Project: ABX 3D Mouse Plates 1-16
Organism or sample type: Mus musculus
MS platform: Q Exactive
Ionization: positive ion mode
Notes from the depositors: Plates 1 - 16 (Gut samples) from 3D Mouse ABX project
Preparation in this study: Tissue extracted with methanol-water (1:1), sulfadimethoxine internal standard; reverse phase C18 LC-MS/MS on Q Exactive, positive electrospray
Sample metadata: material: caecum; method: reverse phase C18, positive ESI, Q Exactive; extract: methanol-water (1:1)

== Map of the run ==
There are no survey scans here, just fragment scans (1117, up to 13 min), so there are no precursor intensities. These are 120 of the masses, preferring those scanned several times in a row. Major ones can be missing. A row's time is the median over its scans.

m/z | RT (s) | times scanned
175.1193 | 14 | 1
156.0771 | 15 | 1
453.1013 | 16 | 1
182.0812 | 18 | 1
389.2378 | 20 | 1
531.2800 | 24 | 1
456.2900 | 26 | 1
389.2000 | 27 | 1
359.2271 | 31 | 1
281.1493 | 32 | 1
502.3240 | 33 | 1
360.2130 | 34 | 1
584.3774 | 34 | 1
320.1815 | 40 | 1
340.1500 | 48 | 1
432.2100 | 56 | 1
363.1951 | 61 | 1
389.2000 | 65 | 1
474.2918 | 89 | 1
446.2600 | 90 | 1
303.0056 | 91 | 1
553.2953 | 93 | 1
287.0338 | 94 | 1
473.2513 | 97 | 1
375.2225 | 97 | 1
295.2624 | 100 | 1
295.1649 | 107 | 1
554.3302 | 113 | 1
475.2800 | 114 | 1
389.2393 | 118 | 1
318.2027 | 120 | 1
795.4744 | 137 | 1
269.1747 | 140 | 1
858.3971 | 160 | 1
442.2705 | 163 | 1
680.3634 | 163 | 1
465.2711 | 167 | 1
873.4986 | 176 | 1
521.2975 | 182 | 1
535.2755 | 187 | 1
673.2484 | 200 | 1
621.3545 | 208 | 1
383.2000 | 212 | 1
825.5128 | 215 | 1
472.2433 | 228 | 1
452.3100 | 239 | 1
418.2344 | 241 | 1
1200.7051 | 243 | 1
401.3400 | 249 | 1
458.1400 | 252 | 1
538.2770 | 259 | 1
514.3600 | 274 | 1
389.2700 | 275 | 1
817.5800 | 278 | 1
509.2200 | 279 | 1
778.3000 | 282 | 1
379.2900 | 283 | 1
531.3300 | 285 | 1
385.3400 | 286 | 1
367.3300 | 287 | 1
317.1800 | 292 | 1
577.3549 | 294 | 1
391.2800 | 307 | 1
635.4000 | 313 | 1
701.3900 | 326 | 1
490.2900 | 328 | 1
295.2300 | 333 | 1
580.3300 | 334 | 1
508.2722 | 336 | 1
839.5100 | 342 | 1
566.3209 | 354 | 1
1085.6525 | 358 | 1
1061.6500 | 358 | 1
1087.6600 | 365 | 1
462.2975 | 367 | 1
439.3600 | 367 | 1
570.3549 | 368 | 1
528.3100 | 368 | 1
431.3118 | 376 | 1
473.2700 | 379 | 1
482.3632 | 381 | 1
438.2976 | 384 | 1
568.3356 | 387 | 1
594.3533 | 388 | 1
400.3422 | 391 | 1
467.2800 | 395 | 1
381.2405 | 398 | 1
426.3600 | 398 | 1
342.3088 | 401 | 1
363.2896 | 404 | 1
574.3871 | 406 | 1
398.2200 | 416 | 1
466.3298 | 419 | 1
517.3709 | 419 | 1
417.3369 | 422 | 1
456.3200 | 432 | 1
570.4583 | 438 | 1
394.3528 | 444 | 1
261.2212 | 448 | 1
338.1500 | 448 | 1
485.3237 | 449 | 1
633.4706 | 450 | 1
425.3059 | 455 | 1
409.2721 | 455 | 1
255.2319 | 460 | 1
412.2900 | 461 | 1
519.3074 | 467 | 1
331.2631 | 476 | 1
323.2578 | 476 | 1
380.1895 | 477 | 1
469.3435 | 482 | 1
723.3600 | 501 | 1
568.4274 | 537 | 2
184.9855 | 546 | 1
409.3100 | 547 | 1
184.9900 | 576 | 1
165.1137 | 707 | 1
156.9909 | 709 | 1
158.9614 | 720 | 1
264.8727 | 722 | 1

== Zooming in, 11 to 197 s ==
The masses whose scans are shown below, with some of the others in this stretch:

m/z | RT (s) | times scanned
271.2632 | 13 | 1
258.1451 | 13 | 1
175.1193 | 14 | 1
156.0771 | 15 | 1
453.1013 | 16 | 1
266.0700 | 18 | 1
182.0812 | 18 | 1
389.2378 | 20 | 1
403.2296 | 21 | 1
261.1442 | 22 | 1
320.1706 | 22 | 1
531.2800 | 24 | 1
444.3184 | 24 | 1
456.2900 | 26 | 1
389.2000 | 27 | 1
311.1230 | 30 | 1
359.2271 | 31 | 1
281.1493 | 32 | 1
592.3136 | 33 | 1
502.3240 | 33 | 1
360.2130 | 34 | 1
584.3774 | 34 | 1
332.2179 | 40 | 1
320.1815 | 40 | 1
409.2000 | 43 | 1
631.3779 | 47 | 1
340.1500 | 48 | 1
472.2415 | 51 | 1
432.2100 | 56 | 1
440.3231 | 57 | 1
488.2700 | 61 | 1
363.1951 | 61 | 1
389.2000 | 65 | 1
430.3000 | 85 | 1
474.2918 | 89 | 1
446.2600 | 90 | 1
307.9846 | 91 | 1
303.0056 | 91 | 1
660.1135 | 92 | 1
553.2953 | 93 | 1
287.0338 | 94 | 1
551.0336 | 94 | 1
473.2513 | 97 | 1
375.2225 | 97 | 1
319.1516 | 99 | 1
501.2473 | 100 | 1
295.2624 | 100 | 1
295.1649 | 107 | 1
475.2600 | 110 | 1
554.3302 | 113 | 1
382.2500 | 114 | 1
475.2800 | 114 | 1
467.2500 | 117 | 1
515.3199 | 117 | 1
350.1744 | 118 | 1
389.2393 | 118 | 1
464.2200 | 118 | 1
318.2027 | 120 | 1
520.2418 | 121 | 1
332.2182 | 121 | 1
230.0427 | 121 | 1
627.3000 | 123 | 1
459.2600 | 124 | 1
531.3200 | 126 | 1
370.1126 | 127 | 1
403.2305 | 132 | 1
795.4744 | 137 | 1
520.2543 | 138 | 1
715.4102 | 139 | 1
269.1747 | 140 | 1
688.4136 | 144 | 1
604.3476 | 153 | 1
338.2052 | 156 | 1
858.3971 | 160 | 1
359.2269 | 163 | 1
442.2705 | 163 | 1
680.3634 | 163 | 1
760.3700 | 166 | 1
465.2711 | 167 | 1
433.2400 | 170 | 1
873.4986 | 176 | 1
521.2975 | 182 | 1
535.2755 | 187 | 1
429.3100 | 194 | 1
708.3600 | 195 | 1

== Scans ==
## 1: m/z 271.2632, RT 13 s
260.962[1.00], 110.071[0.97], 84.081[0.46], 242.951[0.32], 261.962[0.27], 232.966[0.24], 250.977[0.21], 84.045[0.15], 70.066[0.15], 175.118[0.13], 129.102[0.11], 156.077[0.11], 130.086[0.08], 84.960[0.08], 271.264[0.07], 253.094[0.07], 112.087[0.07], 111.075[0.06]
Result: Small ions: 70.066 C4H8N+.

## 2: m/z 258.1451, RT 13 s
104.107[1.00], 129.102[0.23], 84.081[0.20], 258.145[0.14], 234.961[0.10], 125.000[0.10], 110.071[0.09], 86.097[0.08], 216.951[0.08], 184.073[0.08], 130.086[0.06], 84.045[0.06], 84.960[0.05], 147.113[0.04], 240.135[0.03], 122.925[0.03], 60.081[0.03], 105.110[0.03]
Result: Ion formula probably C11H20N3O4+. (p = 0.54).
Peak formulas, by exact mass: 84.045 = C4H6NO+; 84.081 = C5H10N+; 86.097 = C5H12N+; 104.107 = C5H14NO+; 110.071 = C5H8N3+; 129.102 = C6H13N2O+; 130.086 = C6H12NO2+; 147.113 = C6H15N2O2+; 258.145 = C11H20N3O4+ precursor
Chance of each structure for C11H19N3O4 [M+H]+: PyroGlu-Lys, NCCCCC(NC(=O)C1CCC(=O)N1)C(=O)O 0.30; other 0.70

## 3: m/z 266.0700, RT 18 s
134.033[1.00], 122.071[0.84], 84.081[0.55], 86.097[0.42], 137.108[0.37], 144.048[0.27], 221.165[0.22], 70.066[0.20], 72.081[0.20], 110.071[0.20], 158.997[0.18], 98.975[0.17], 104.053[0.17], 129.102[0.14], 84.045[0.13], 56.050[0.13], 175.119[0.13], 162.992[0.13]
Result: Small ions: 122.071 C6H8N3+, 110.071 C5H8N3+, 86.097 C5H12N+, 84.081 C5H10N+, 84.045 C4H6NO+, 72.081 C4H10N+, 70.066 C4H8N+, 56.050 C3H6N+. Commonly read as 110.071 (histidine immonium), 86.097 (leucine or isoleucine immonium), 84.081 (lysine or pipecolate immonium), though other structures fit.

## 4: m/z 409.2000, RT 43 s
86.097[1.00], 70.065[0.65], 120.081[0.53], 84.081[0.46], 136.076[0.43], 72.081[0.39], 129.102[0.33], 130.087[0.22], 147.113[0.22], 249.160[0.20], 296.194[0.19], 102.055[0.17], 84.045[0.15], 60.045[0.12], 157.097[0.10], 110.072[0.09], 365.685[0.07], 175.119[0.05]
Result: Tentative formulas, best first: C17H33N2O7S+, score 0.58. Assuming C17H33N2O7S+: fragment formulas: 249.160 C14H21N2O2+, 157.097 C7H13N2O2+, 147.113 C6H15N2O2+, 136.076 C8H10NO+, 130.087 C6H12NO2+, 129.102 C6H13N2O+, 120.081 C8H10N+, 102.055 C4H8NO2+, 86.097 C5H12N+, 84.081 C5H10N+, 84.045 C4H6NO+, 72.081 C4H10N+, 70.065 C4H8N+, 60.045 C2H6NO+.

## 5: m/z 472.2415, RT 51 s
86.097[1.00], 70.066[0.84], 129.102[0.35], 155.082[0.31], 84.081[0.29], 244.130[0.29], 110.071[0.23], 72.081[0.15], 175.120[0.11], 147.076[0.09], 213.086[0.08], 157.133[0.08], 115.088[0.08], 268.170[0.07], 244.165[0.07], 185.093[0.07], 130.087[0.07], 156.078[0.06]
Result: Ion C20H34N5O8+, likely [M+H]+ of C20H33N5O8; structure open. (p = 0.86). Class: Polypeptides.
Peak formulas, by exact mass: 70.066 = C4H8N+; 72.081 = C4H10N+; 84.081 = C5H10N+; 86.097 = C5H12N+; 110.071 = C5H8N3+; 129.102 = C6H13N2O+; 130.087 = C6H12NO2+; 147.076 = C5H11N2O3+; 155.082 = C7H11N2O2+; 156.078 = C6H10N3O2+; 157.133 = C8H17N2O+; 175.120 = C6H15N4O2+; 185.093 = C8H13N2O3+; 244.130 = C10H18N3O4+; 244.165 = C11H22N3O3+; 268.170 = C18H22NO+

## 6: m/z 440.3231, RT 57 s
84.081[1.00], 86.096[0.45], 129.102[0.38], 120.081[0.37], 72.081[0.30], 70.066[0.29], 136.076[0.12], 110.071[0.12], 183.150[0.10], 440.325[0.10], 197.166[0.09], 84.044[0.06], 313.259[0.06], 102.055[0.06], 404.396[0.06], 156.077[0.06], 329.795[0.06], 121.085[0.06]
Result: Small ions: 156.077 C6H10N3O2+, 136.076 C8H10NO+, 129.102 C6H13N2O+, 120.081 C8H10N+, 110.071 C5H8N3+, 102.055 C4H8NO2+, 86.096 C5H12N+, 84.081 C5H10N+, 84.044 C4H6NO+, 72.081 C4H10N+, 70.066 C4H8N+. Commonly read as 120.081 (phenylalanine immonium), 86.096 (leucine or isoleucine immonium), 84.081 (lysine or pipecolate immonium), though other structures fit. Tentative formulas, best first: C22H42N5O4+, score 0.25.

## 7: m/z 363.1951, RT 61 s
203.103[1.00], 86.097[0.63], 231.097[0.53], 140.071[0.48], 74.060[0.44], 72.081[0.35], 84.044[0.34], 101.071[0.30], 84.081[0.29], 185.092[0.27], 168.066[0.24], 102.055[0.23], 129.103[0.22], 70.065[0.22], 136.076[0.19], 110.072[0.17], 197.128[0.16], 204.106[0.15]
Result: Ion formula probably C16H31N2O5S+. (p = 0.59).
Peak formulas, by exact mass: 70.065 = C4H8N+; 72.081 = C4H10N+; 74.060 = C3H8NO+; 84.044 = C4H6NO+; 84.081 = C5H10N+; 86.097 = C5H12N+; 101.071 = C4H9N2O+; 102.055 = C4H8NO2+; 129.103 = C6H13N2O+; 136.076 = C8H10NO+; 140.071 = C7H10NO2+; 168.066 = C8H10NO3+; 185.092 = C8H13N2O3+; 197.128 = C10H17N2O2+; 203.103 = C8H15N2O4+; 231.097 = C9H15N2O5+
Chance of each structure for C16H30N2O5S [M+H]+: CSCCC(NC(=O)C(CC(C)C)NC(=O)OC(C)(C)C)C(=O)O 0.44; other 0.56

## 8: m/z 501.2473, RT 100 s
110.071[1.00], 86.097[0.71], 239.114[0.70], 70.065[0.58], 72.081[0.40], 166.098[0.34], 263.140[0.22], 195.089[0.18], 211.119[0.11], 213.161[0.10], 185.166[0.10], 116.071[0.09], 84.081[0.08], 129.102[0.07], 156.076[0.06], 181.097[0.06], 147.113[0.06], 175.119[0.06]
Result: Ion C24H33N6O6+, likely [M+H]+ of C24H32N6O6; structure open. (p = 0.87). Class: Polypeptides. A better scan would help confirm this.
Peak formulas, by exact mass: 70.065 = C4H8N+; 72.081 = C4H10N+; 84.081 = C5H10N+; 86.097 = C5H12N+; 110.071 = C5H8N3+; 116.071 = C5H10NO2+; 129.102 = C6H13N2O+; 147.113 = C6H15N2O2+; 156.076 = C6H10N3O2+; 166.098 = C8H12N3O+; 175.119 = C6H15N4O2+; 181.097 = C9H13N2O2+; 185.166 = C10H21N2O+; 195.089 = C8H11N4O2+; 211.119 = C9H15N4O2+; 213.161 = C11H21N2O2+; 239.114 = C10H15N4O3+; 263.140 = C14H19N2O3+
Chance of each structure for C24H32N6O6 [M+H]+: CC(O)C(NC(=O)C(N)Cc1cnc[nH]1)C(=O)N1CCCC1C(=O)NC(Cc1ccccc1)C(=O)O (in silico) 0.17; other 0.83

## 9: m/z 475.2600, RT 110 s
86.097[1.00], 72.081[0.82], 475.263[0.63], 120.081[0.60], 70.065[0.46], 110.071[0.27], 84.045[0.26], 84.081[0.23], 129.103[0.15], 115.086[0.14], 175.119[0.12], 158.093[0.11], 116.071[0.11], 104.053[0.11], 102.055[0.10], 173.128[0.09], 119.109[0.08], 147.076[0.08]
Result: Small ions: 147.076 C5H11N2O3+, 129.103 C6H13N2O+, 120.081 C8H10N+, 116.071 C5H10NO2+, 115.086 C5H11N2O+, 110.071 C5H8N3+, 102.055 C4H8NO2+, 86.097 C5H12N+, 84.081 C5H10N+, 84.045 C4H6NO+, 72.081 C4H10N+, 70.065 C4H8N+. Commonly read as 120.081 (phenylalanine immonium), 110.071 (histidine immonium), 86.097 (leucine or isoleucine immonium), though other structures fit.

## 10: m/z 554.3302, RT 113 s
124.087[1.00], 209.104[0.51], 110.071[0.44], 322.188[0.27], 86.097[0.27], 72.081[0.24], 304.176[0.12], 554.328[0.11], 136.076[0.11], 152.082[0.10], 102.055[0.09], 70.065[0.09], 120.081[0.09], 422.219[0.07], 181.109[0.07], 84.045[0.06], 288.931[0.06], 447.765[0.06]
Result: Ion C25H44N7O7+, likely [M+H]+ of C25H43N7O7; structure open. (p = 0.74).
Peak formulas, by exact mass: 70.065 = C4H8N+; 72.081 = C4H10N+; 84.045 = C4H6NO+; 86.097 = C5H12N+; 102.055 = C4H8NO2+; 110.071 = C5H8N3+; 120.081 = C8H10N+; 124.087 = C6H10N3+; 136.076 = C8H10NO+; 152.082 = C7H10N3O+; 181.109 = C8H13N4O+; 209.104 = C9H13N4O2+; 322.188 = C15H24N5O3+; 554.328 = C25H44N7O7+ precursor

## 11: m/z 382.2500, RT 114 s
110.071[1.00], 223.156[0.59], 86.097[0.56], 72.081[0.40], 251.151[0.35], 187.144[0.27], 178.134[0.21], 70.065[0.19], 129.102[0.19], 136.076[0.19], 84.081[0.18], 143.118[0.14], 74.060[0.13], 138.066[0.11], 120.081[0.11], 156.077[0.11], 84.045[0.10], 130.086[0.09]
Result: Small ions: 156.077 C6H10N3O2+, 143.118 C7H15N2O+, 138.066 C6H8N3O+, 136.076 C8H10NO+, 130.086 C6H12NO2+, 129.102 C6H13N2O+, 120.081 C8H10N+, 110.071 C5H8N3+, 86.097 C5H12N+, 84.081 C5H10N+, 84.045 C4H6NO+, 74.060 C3H8NO+, 72.081 C4H10N+, 70.065 C4H8N+. Commonly read as 136.076 (tyrosine immonium), 110.071 (histidine immonium), 86.097 (leucine or isoleucine immonium), though other structures fit.

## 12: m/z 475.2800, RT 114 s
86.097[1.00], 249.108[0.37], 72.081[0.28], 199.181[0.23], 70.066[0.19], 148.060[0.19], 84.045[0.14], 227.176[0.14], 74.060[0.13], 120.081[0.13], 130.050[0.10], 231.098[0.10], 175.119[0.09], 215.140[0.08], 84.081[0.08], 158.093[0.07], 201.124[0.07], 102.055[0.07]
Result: Tentative formulas, best first: C26H39N2O6+, score 0.63. Assuming C26H39N2O6+: fragments: 249.108 C9H17N2O6+, 231.098 C9H15N2O5+, 227.176 C12H23N2O2+, 215.140 C10H19N2O3+, 201.124 C9H17N2O3+, 199.181 C11H23N2O+, 148.060 C5H10NO4+, 130.050 C5H8NO3+, 120.081 C8H10N+, 102.055 C4H8NO2+, 86.097 C5H12N+, 84.081 C5H10N+, 84.045 C4H6NO+, 74.060 C3H8NO+, 72.081 C4H10N+, 70.066 C4H8N+.

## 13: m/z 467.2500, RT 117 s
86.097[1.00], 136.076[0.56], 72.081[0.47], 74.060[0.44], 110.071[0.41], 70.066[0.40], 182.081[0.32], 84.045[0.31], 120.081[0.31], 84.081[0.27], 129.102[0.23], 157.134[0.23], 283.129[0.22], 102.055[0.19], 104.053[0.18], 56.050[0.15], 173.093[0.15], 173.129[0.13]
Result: Ion formula probably C22H35N4O7+. (p = 0.56).
Peak formulas, by exact mass: 56.050 = C3H6N+; 70.066 = C4H8N+; 72.081 = C4H10N+; 74.060 = C3H8NO+; 84.045 = C4H6NO+; 84.081 = C5H10N+; 86.097 = C5H12N+; 102.055 = C4H8NO2+; 110.071 = C5H8N3+; 120.081 = C8H10N+; 129.102 = C6H13N2O+; 136.076 = C8H10NO+; 157.134 = C8H17N2O+; 173.093 = C7H13N2O3+; 173.129 = C8H17N2O2+; 182.081 = C9H12NO3+; 283.129 = C13H19N2O5+

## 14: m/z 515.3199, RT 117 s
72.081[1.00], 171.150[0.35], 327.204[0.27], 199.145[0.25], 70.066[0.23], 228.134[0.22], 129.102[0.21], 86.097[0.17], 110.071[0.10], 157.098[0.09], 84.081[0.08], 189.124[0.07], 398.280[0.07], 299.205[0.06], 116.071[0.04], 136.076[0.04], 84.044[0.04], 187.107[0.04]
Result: Ion C23H43N6O7+, likely [M+H]+ of C23H42N6O7; structure open. (p = 0.82). Class: Carboxylic acids and derivatives.
Peak formulas, by exact mass: 70.066 = C4H8N+; 72.081 = C4H10N+; 84.081 = C5H10N+; 86.097 = C5H12N+; 110.071 = C5H8N3+; 129.102 = C6H13N2O+; 157.098 = C7H13N2O2+; 171.150 = C9H19N2O+; 189.124 = C8H17N2O3+; 199.145 = C10H19N2O2+; 228.134 = C10H18N3O3+; 299.205 = C9H27N6O5+; 327.204 = C15H27N4O4+
Chance of each structure for C23H42N6O7 [M+H]+: CC(NC(=O)C(NC(=O)C(C)NC(=O)CNC(=O)C(NC(=O)C(N)C(C)C)C(C)C)C(C)C)C(=O)O (in silico) 0.13; other 0.87

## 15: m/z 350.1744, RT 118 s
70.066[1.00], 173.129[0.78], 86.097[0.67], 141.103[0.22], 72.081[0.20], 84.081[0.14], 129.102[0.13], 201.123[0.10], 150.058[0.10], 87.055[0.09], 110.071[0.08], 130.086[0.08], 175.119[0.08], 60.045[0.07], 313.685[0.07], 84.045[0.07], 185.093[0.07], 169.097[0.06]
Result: Ion C14H28N3O5S+, likely [M+H]+ of C14H27N3O5S; structure open. (p = 0.98). Class: Carboxylic acids and derivatives.
Peak formulas, by exact mass: 60.045 = C2H6NO+; 70.066 = C4H8N+; 72.081 = C4H10N+; 84.045 = C4H6NO+; 84.081 = C5H10N+; 86.097 = C5H12N+; 87.055 = C3H7N2O+; 110.071 = C5H8N3+; 129.102 = C6H13N2O+; 130.086 = C6H12NO2+; 141.103 = C7H13N2O+; 150.058 = C5H12NO2S+; 169.097 = C8H13N2O2+; 173.129 = C8H17N2O2+; 185.093 = C8H13N2O3+; 201.123 = C9H17N2O3+

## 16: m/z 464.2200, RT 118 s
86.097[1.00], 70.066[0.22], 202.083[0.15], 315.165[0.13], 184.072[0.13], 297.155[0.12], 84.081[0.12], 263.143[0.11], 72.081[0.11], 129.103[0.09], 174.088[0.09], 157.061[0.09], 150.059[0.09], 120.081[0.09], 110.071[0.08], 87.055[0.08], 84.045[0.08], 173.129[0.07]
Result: Ion C18H34N5O7S+, likely [M+H]+ of C18H33N5O7S; structure open. (p = 0.84). Class: Polypeptides.
Peak formulas, by exact mass: 70.066 = C4H8N+; 72.081 = C4H10N+; 84.045 = C4H6NO+; 84.081 = C5H10N+; 86.097 = C5H12N+; 87.055 = C3H7N2O+; 110.071 = C5H8N3+; 120.081 = C8H10N+; 129.103 = C6H13N2O+; 150.059 = C5H12NO2S+; 157.061 = C6H9N2O3+; 173.129 = C8H17N2O2+; 174.088 = C6H12N3O3+; 184.072 = C7H10N3O3+; 202.083 = C7H12N3O4+; 263.143 = C11H23N2O3S+; 297.155 = C13H21N4O4+
Chance of each structure for C18H33N5O7S [M+H]+: CCC(C)C(NC(=O)C(CO)NC(=O)C(N)CC(N)=O)C(=O)NC(CCSC)C(=O)O (in silico) 0.10; CSCCC(NC(=O)C(CC(C)C)NC(=O)C(CO)NC(=O)C(N)CC(N)=O)C(=O)O (in silico) 0.06; other 0.84

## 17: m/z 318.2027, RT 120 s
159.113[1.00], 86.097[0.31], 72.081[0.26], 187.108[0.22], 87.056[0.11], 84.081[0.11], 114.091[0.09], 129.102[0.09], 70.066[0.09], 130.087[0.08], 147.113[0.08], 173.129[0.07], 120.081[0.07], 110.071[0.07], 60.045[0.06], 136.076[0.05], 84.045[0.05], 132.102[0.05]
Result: Ion C14H28N3O5+, likely [M+H]+ of C14H27N3O5; structure open. (p = 0.95). Class: Carboxylic acids and derivatives.
Peak formulas, by exact mass: 60.045 = C2H6NO+; 70.066 = C4H8N+; 72.081 = C4H10N+; 84.045 = C4H6NO+; 84.081 = C5H10N+; 86.097 = C5H12N+; 87.056 = C3H7N2O+; 110.071 = C5H8N3+; 114.091 = C6H12NO+; 120.081 = C8H10N+; 129.102 = C6H13N2O+; 130.087 = C6H12NO2+; 132.102 = C6H14NO2+; 136.076 = C8H10NO+; 147.113 = C6H15N2O2+; 159.113 = C7H15N2O2+; 173.129 = C8H17N2O2+; 187.108 = C8H15N2O3+
Chance of each structure for C14H27N3O5 [M+H]+: Ser-Val-Ile, CCC(C)C(NC(=O)C(NC(=O)C(N)CO)C(C)C)C(=O)O 0.20; Ser-Val-Leu, CC(C)CC(NC(=O)C(NC(=O)C(N)CO)C(C)C)C(=O)O 0.15; Ser-Leu-Val, CC(C)CC(NC(=O)C(N)CO)C(=O)NC(C(=O)O)C(C)C 0.07; other 0.58

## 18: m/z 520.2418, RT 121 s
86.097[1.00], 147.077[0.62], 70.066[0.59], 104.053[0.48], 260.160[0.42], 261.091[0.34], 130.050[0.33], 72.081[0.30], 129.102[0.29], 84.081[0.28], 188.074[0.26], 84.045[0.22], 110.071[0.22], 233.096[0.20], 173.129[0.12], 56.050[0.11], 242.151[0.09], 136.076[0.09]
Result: Ion C21H38N5O8S+, likely [M+H]+ of C21H37N5O8S; structure open. (p = 0.80).
Peak formulas, by exact mass: 56.050 = C3H6N+; 70.066 = C4H8N+; 72.081 = C4H10N+; 84.045 = C4H6NO+; 84.081 = C5H10N+; 86.097 = C5H12N+; 104.053 = C4H10NS+; 110.071 = C5H8N3+; 129.102 = C6H13N2O+; 130.050 = C5H8NO3+; 136.076 = C8H10NO+; 147.077 = C5H11N2O3+; 173.129 = C8H17N2O2+; 188.074 = C8H14NO2S+; 242.151 = C11H20N3O3+; 260.160 = C11H22N3O4+

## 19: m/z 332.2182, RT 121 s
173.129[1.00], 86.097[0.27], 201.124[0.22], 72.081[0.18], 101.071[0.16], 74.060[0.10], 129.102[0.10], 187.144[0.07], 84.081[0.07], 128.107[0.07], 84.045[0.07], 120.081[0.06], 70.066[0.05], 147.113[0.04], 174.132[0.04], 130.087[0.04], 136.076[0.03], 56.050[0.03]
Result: Ion C15H30N3O5+, likely [M+H]+ of C15H29N3O5; structure open. (p = 0.97).
Peak formulas, by exact mass: 70.066 = C4H8N+; 72.081 = C4H10N+; 74.060 = C3H8NO+; 84.045 = C4H6NO+; 84.081 = C5H10N+; 86.097 = C5H12N+; 101.071 = C4H9N2O+; 120.081 = C8H10N+; 128.107 = C7H14NO+; 129.102 = C6H13N2O+; 147.113 = C6H15N2O2+; 173.129 = C8H17N2O2+; 187.144 = C9H19N2O2+; 201.124 = C9H17N2O3+
Chance of each structure for C15H29N3O5 [M+H]+: Thr-Val-Leu, CC(C)CC(NC(=O)C(NC(=O)C(N)C(C)O)C(C)C)C(=O)O 0.20; Thr-Val-Ile, CCC(C)C(NC(=O)C(NC(=O)C(N)C(C)O)C(C)C)C(=O)O 0.14; other 0.66

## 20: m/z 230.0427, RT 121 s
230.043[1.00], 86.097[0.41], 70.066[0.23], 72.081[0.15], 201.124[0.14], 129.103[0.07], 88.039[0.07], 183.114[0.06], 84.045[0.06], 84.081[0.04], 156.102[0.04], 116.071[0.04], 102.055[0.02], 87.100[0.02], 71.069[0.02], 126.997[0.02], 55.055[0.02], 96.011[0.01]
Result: Small ions: 116.071 C5H10NO2+, 102.055 C4H8NO2+, 88.039 C3H6NO2+, 84.045 C4H6NO+, 72.081 C4H10N+, 70.066 C4H8N+. Commonly read as 70.066 (proline immonium), though other structures fit. Tentative formulas, best first: C5H13NO7P+, score 0.38.

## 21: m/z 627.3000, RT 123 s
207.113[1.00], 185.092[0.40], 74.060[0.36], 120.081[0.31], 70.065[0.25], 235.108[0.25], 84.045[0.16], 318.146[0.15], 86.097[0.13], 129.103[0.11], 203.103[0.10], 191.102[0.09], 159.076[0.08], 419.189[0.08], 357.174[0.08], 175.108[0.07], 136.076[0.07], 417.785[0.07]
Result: Small ions: 159.076 C6H11N2O3+, 136.076 C8H10NO+, 129.103 C6H13N2O+, 120.081 C8H10N+, 86.097 C5H12N+, 84.045 C4H6NO+, 74.060 C3H8NO+, 70.065 C4H8N+. Commonly read as 120.081 (phenylalanine immonium), 84.045 (glutamate or glutamine fragment), 70.065 (proline immonium), though other structures fit.

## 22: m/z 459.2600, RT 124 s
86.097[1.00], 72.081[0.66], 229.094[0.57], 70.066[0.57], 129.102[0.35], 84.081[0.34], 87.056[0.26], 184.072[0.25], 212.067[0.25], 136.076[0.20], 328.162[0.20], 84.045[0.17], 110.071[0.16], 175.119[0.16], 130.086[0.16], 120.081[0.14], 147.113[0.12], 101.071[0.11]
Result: Ion formula probably C24H35N4O5+. This spectrum alone may not be enough to confirm it. (p = 0.76).
Peak formulas, by exact mass: 70.066 = C4H8N+; 72.081 = C4H10N+; 84.045 = C4H6NO+; 84.081 = C5H10N+; 86.097 = C5H12N+; 87.056 = C3H7N2O+; 101.071 = C4H9N2O+; 110.071 = C5H8N3+; 120.081 = C8H10N+; 129.102 = C6H13N2O+; 130.086 = C6H12NO2+; 136.076 = C8H10NO+; 147.113 = C6H15N2O2+; 175.119 = C6H15N4O2+; 212.067 = C8H10N3O4+; 229.094 = C8H13N4O4+
Chance of each structure for C24H34N4O5 [M+H]+: CC(C)C(N)C(=O)N1CCCC1C(=O)N1CCCC1C(=O)NC(Cc1ccccc1)C(=O)O (in silico) 0.16; other 0.84

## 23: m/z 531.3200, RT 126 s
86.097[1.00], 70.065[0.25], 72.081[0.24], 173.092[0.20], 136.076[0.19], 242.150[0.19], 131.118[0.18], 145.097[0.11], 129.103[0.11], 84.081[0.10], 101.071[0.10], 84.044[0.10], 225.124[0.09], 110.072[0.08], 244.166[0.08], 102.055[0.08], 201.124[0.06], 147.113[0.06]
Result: Small ions: 173.092 C7H13N2O3+, 147.113 C6H15N2O2+, 145.097 C6H13N2O2+, 136.076 C8H10NO+, 131.118 C6H15N2O+, 129.103 C6H13N2O+, 102.055 C4H8NO2+, 101.071 C4H9N2O+, 86.097 C5H12N+, 84.081 C5H10N+, 84.044 C4H6NO+, 72.081 C4H10N+, 70.065 C4H8N+. Commonly read as 136.076 (tyrosine immonium), 86.097 (leucine or isoleucine immonium), 70.065 (proline immonium), though other structures fit.

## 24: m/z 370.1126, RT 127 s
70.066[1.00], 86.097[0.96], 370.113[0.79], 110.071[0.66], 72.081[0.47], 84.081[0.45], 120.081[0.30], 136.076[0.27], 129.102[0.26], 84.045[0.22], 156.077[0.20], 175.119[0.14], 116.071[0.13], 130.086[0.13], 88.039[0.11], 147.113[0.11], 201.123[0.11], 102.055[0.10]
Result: Small ions: 156.077 C6H10N3O2+, 147.113 C6H15N2O2+, 136.076 C8H10NO+, 130.086 C6H12NO2+, 129.102 C6H13N2O+, 120.081 C8H10N+, 116.071 C5H10NO2+, 110.071 C5H8N3+, 102.055 C4H8NO2+, 88.039 C3H6NO2+, 86.097 C5H12N+, 84.081 C5H10N+, 84.045 C4H6NO+, 72.081 C4H10N+, 70.066 C4H8N+. Commonly read as 136.076 (tyrosine immonium), 120.081 (phenylalanine immonium), 110.071 (histidine immonium), though other structures fit.

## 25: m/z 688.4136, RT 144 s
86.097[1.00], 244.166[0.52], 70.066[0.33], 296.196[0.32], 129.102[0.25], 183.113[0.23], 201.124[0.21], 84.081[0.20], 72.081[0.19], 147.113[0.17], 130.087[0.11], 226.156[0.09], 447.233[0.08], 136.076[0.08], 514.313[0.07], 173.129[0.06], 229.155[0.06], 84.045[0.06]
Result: Small ions: 147.113 C6H15N2O2+, 136.076 C8H10NO+, 130.087 C6H12NO2+, 129.102 C6H13N2O+, 86.097 C5H12N+, 84.081 C5H10N+, 84.045 C4H6NO+, 72.081 C4H10N+, 70.066 C4H8N+. Commonly read as 86.097 (leucine or isoleucine immonium), 84.081 (lysine or pipecolate immonium), 70.066 (proline immonium), though other structures fit.

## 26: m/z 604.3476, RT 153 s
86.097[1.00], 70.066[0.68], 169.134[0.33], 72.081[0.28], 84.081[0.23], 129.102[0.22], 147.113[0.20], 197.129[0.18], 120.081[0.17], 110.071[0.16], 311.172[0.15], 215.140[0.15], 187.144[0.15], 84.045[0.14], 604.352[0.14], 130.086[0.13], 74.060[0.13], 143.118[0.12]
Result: Ion C29H46N7O7+, likely [M+H]+ of C29H45N7O7; structure open. (p = 0.90). Class: Polypeptides.
Peak formulas, by exact mass: 70.066 = C4H8N+; 72.081 = C4H10N+; 74.060 = C3H8NO+; 84.045 = C4H6NO+; 84.081 = C5H10N+; 86.097 = C5H12N+; 110.071 = C5H8N3+; 120.081 = C8H10N+; 129.102 = C6H13N2O+; 130.086 = C6H12NO2+; 143.118 = C7H15N2O+; 147.113 = C6H15N2O2+; 169.134 = C9H17N2O+; 187.144 = C9H19N2O2+; 197.129 = C10H17N2O2+; 215.140 = C10H19N2O3+; 311.172 = C14H23N4O4+; 604.352 = C29H46N7O7+ precursor
Chance of each structure for C29H45N7O7 [M+H]+: CC(C)C(NC(=O)C1CCCN1)C(=O)NC(CC(N)=O)C(=O)NC(Cc1ccccc1)C(=O)NC(CCCCN)C(=O)O (in silico) 0.19; other 0.81

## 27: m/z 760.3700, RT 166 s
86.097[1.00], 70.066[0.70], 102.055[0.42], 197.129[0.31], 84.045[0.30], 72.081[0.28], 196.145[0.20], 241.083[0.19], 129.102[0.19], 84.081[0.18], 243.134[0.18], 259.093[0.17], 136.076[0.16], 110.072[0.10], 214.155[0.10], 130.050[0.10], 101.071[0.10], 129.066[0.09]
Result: Ion C32H54N7O14+, likely [M+H]+ of C32H53N7O14; structure open. A better scan would help confirm this. (p = 0.72).
Peak formulas, by exact mass: 70.066 = C4H8N+; 72.081 = C4H10N+; 84.045 = C4H6NO+; 84.081 = C5H10N+; 86.097 = C5H12N+; 101.071 = C4H9N2O+; 102.055 = C4H8NO2+; 110.072 = C5H8N3+; 129.066 = C5H9N2O2+; 129.102 = C6H13N2O+; 130.050 = C5H8NO3+; 136.076 = C8H10NO+; 196.145 = C10H18N3O+; 197.129 = C10H17N2O2+; 214.155 = C10H20N3O2+; 243.134 = C11H19N2O4+; 259.093 = C10H15N2O6+

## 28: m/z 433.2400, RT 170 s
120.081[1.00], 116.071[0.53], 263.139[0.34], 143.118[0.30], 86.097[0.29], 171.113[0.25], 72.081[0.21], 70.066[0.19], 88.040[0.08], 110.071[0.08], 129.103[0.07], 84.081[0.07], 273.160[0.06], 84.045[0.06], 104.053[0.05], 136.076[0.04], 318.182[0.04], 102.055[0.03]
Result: Small ions: 171.113 C8H15N2O2+, 143.118 C7H15N2O+, 129.103 C6H13N2O+, 120.081 C8H10N+, 116.071 C5H10NO2+, 110.071 C5H8N3+, 88.040 C3H6NO2+, 86.097 C5H12N+, 84.081 C5H10N+, 84.045 C4H6NO+, 72.081 C4H10N+, 70.066 C4H8N+. Commonly read as 120.081 (phenylalanine immonium), 86.097 (leucine or isoleucine immonium), 70.066 (proline immonium), though other structures fit. Tentative formulas, best first: C17H33N6O7+, score 0.34.

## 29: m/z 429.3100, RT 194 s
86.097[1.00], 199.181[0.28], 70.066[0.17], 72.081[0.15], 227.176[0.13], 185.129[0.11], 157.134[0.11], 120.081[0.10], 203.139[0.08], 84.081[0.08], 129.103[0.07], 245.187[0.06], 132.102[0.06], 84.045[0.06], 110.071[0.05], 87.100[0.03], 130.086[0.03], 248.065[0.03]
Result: Small ions: 157.134 C8H17N2O+, 132.102 C6H14NO2+, 129.103 C6H13N2O+, 120.081 C8H10N+, 86.097 C5H12N+, 84.081 C5H10N+, 84.045 C4H6NO+, 72.081 C4H10N+, 70.066 C4H8N+. Commonly read as 86.097 (leucine or isoleucine immonium), 70.066 (proline immonium), though other structures fit. Tentative formulas, best first: C26H41N2O3+, score 0.43.

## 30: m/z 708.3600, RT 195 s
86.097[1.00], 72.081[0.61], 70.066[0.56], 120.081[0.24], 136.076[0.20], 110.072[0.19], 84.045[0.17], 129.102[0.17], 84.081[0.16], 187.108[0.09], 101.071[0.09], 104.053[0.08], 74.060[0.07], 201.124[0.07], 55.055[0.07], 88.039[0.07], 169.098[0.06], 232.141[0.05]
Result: Small ions: 169.098 C8H13N2O2+, 136.076 C8H10NO+, 129.102 C6H13N2O+, 120.081 C8H10N+, 110.072 C5H8N3+, 101.071 C4H9N2O+, 88.039 C3H6NO2+, 86.097 C5H12N+, 84.081 C5H10N+, 84.045 C4H6NO+, 74.060 C3H8NO+, 72.081 C4H10N+, 70.066 C4H8N+, 55.055 C4H7+. Commonly read as 136.076 (tyrosine immonium), 120.081 (phenylalanine immonium), 110.072 (histidine immonium), though other structures fit.

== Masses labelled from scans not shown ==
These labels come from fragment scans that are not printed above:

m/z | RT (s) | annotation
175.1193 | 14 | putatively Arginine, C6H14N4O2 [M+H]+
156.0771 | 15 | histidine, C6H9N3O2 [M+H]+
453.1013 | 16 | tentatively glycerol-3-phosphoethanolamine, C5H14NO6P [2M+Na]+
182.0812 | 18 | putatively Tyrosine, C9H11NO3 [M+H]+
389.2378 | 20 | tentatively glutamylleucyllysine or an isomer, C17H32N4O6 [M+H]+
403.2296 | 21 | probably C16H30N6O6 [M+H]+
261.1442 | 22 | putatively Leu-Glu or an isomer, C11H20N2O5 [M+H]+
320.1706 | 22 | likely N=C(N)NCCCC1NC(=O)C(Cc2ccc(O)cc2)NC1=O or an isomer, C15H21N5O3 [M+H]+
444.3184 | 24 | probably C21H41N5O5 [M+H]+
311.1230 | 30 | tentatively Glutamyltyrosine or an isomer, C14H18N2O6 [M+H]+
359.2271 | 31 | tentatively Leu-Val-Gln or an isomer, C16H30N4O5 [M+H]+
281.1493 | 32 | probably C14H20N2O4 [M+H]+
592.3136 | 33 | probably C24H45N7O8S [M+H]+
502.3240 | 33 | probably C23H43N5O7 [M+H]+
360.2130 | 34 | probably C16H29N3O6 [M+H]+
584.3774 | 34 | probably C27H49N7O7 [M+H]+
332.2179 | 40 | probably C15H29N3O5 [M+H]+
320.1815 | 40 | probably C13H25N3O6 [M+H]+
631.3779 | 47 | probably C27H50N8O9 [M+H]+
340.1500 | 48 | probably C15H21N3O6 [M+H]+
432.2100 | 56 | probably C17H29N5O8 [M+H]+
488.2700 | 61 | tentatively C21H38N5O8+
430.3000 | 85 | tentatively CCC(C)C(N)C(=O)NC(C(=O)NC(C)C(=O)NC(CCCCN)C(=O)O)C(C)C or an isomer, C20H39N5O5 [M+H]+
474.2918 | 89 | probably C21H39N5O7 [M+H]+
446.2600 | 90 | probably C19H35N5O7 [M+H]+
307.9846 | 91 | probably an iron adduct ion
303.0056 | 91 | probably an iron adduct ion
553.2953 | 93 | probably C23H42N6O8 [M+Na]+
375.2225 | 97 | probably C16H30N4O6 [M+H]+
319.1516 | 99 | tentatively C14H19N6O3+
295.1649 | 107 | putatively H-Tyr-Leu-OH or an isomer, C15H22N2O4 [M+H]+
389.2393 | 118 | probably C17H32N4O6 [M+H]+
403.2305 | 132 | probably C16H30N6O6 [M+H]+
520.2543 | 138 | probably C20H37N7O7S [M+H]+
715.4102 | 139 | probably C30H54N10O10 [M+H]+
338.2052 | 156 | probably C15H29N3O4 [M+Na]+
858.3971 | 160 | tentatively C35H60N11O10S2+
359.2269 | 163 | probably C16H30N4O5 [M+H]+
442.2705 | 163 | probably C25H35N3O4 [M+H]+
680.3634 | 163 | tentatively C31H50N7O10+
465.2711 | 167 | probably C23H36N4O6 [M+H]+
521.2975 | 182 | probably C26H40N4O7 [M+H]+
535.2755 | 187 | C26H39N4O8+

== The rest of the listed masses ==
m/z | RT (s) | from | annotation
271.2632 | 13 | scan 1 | unknown
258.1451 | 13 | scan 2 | tentatively C11H20N3O4+
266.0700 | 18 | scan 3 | unknown
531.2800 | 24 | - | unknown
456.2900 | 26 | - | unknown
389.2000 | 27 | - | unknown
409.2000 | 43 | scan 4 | unknown
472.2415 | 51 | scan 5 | probably C20H33N5O8 [M+H]+
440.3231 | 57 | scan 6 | unknown
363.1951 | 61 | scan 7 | tentatively C16H31N2O5S+
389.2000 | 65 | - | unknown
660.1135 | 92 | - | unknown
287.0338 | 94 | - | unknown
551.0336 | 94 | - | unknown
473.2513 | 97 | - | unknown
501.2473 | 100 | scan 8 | probably C24H32N6O6 [M+H]+
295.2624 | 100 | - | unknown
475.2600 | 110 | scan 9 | unknown
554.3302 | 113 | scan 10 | probably C25H43N7O7 [M+H]+
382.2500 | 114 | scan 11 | unknown
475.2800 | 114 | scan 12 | unknown
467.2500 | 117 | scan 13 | tentatively C22H35N4O7+
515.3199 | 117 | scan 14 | probably C23H42N6O7 [M+H]+
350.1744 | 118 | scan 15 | probably C14H27N3O5S [M+H]+
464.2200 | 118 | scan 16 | probably C18H33N5O7S [M+H]+
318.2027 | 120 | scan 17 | probably C14H27N3O5 [M+H]+
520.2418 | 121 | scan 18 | probably C21H37N5O8S [M+H]+
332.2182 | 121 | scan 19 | probably C15H29N3O5 [M+H]+
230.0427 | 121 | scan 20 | unknown
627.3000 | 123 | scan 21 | unknown
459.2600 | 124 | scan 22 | tentatively C24H35N4O5+
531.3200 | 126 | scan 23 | unknown
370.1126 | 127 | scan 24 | unknown
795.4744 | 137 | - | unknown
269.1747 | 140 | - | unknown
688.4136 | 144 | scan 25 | unknown
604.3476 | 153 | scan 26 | probably C29H45N7O7 [M+H]+
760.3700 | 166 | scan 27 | probably C32H53N7O14 [M+H]+
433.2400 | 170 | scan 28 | unknown
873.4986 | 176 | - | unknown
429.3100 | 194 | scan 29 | unknown
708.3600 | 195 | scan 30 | unknown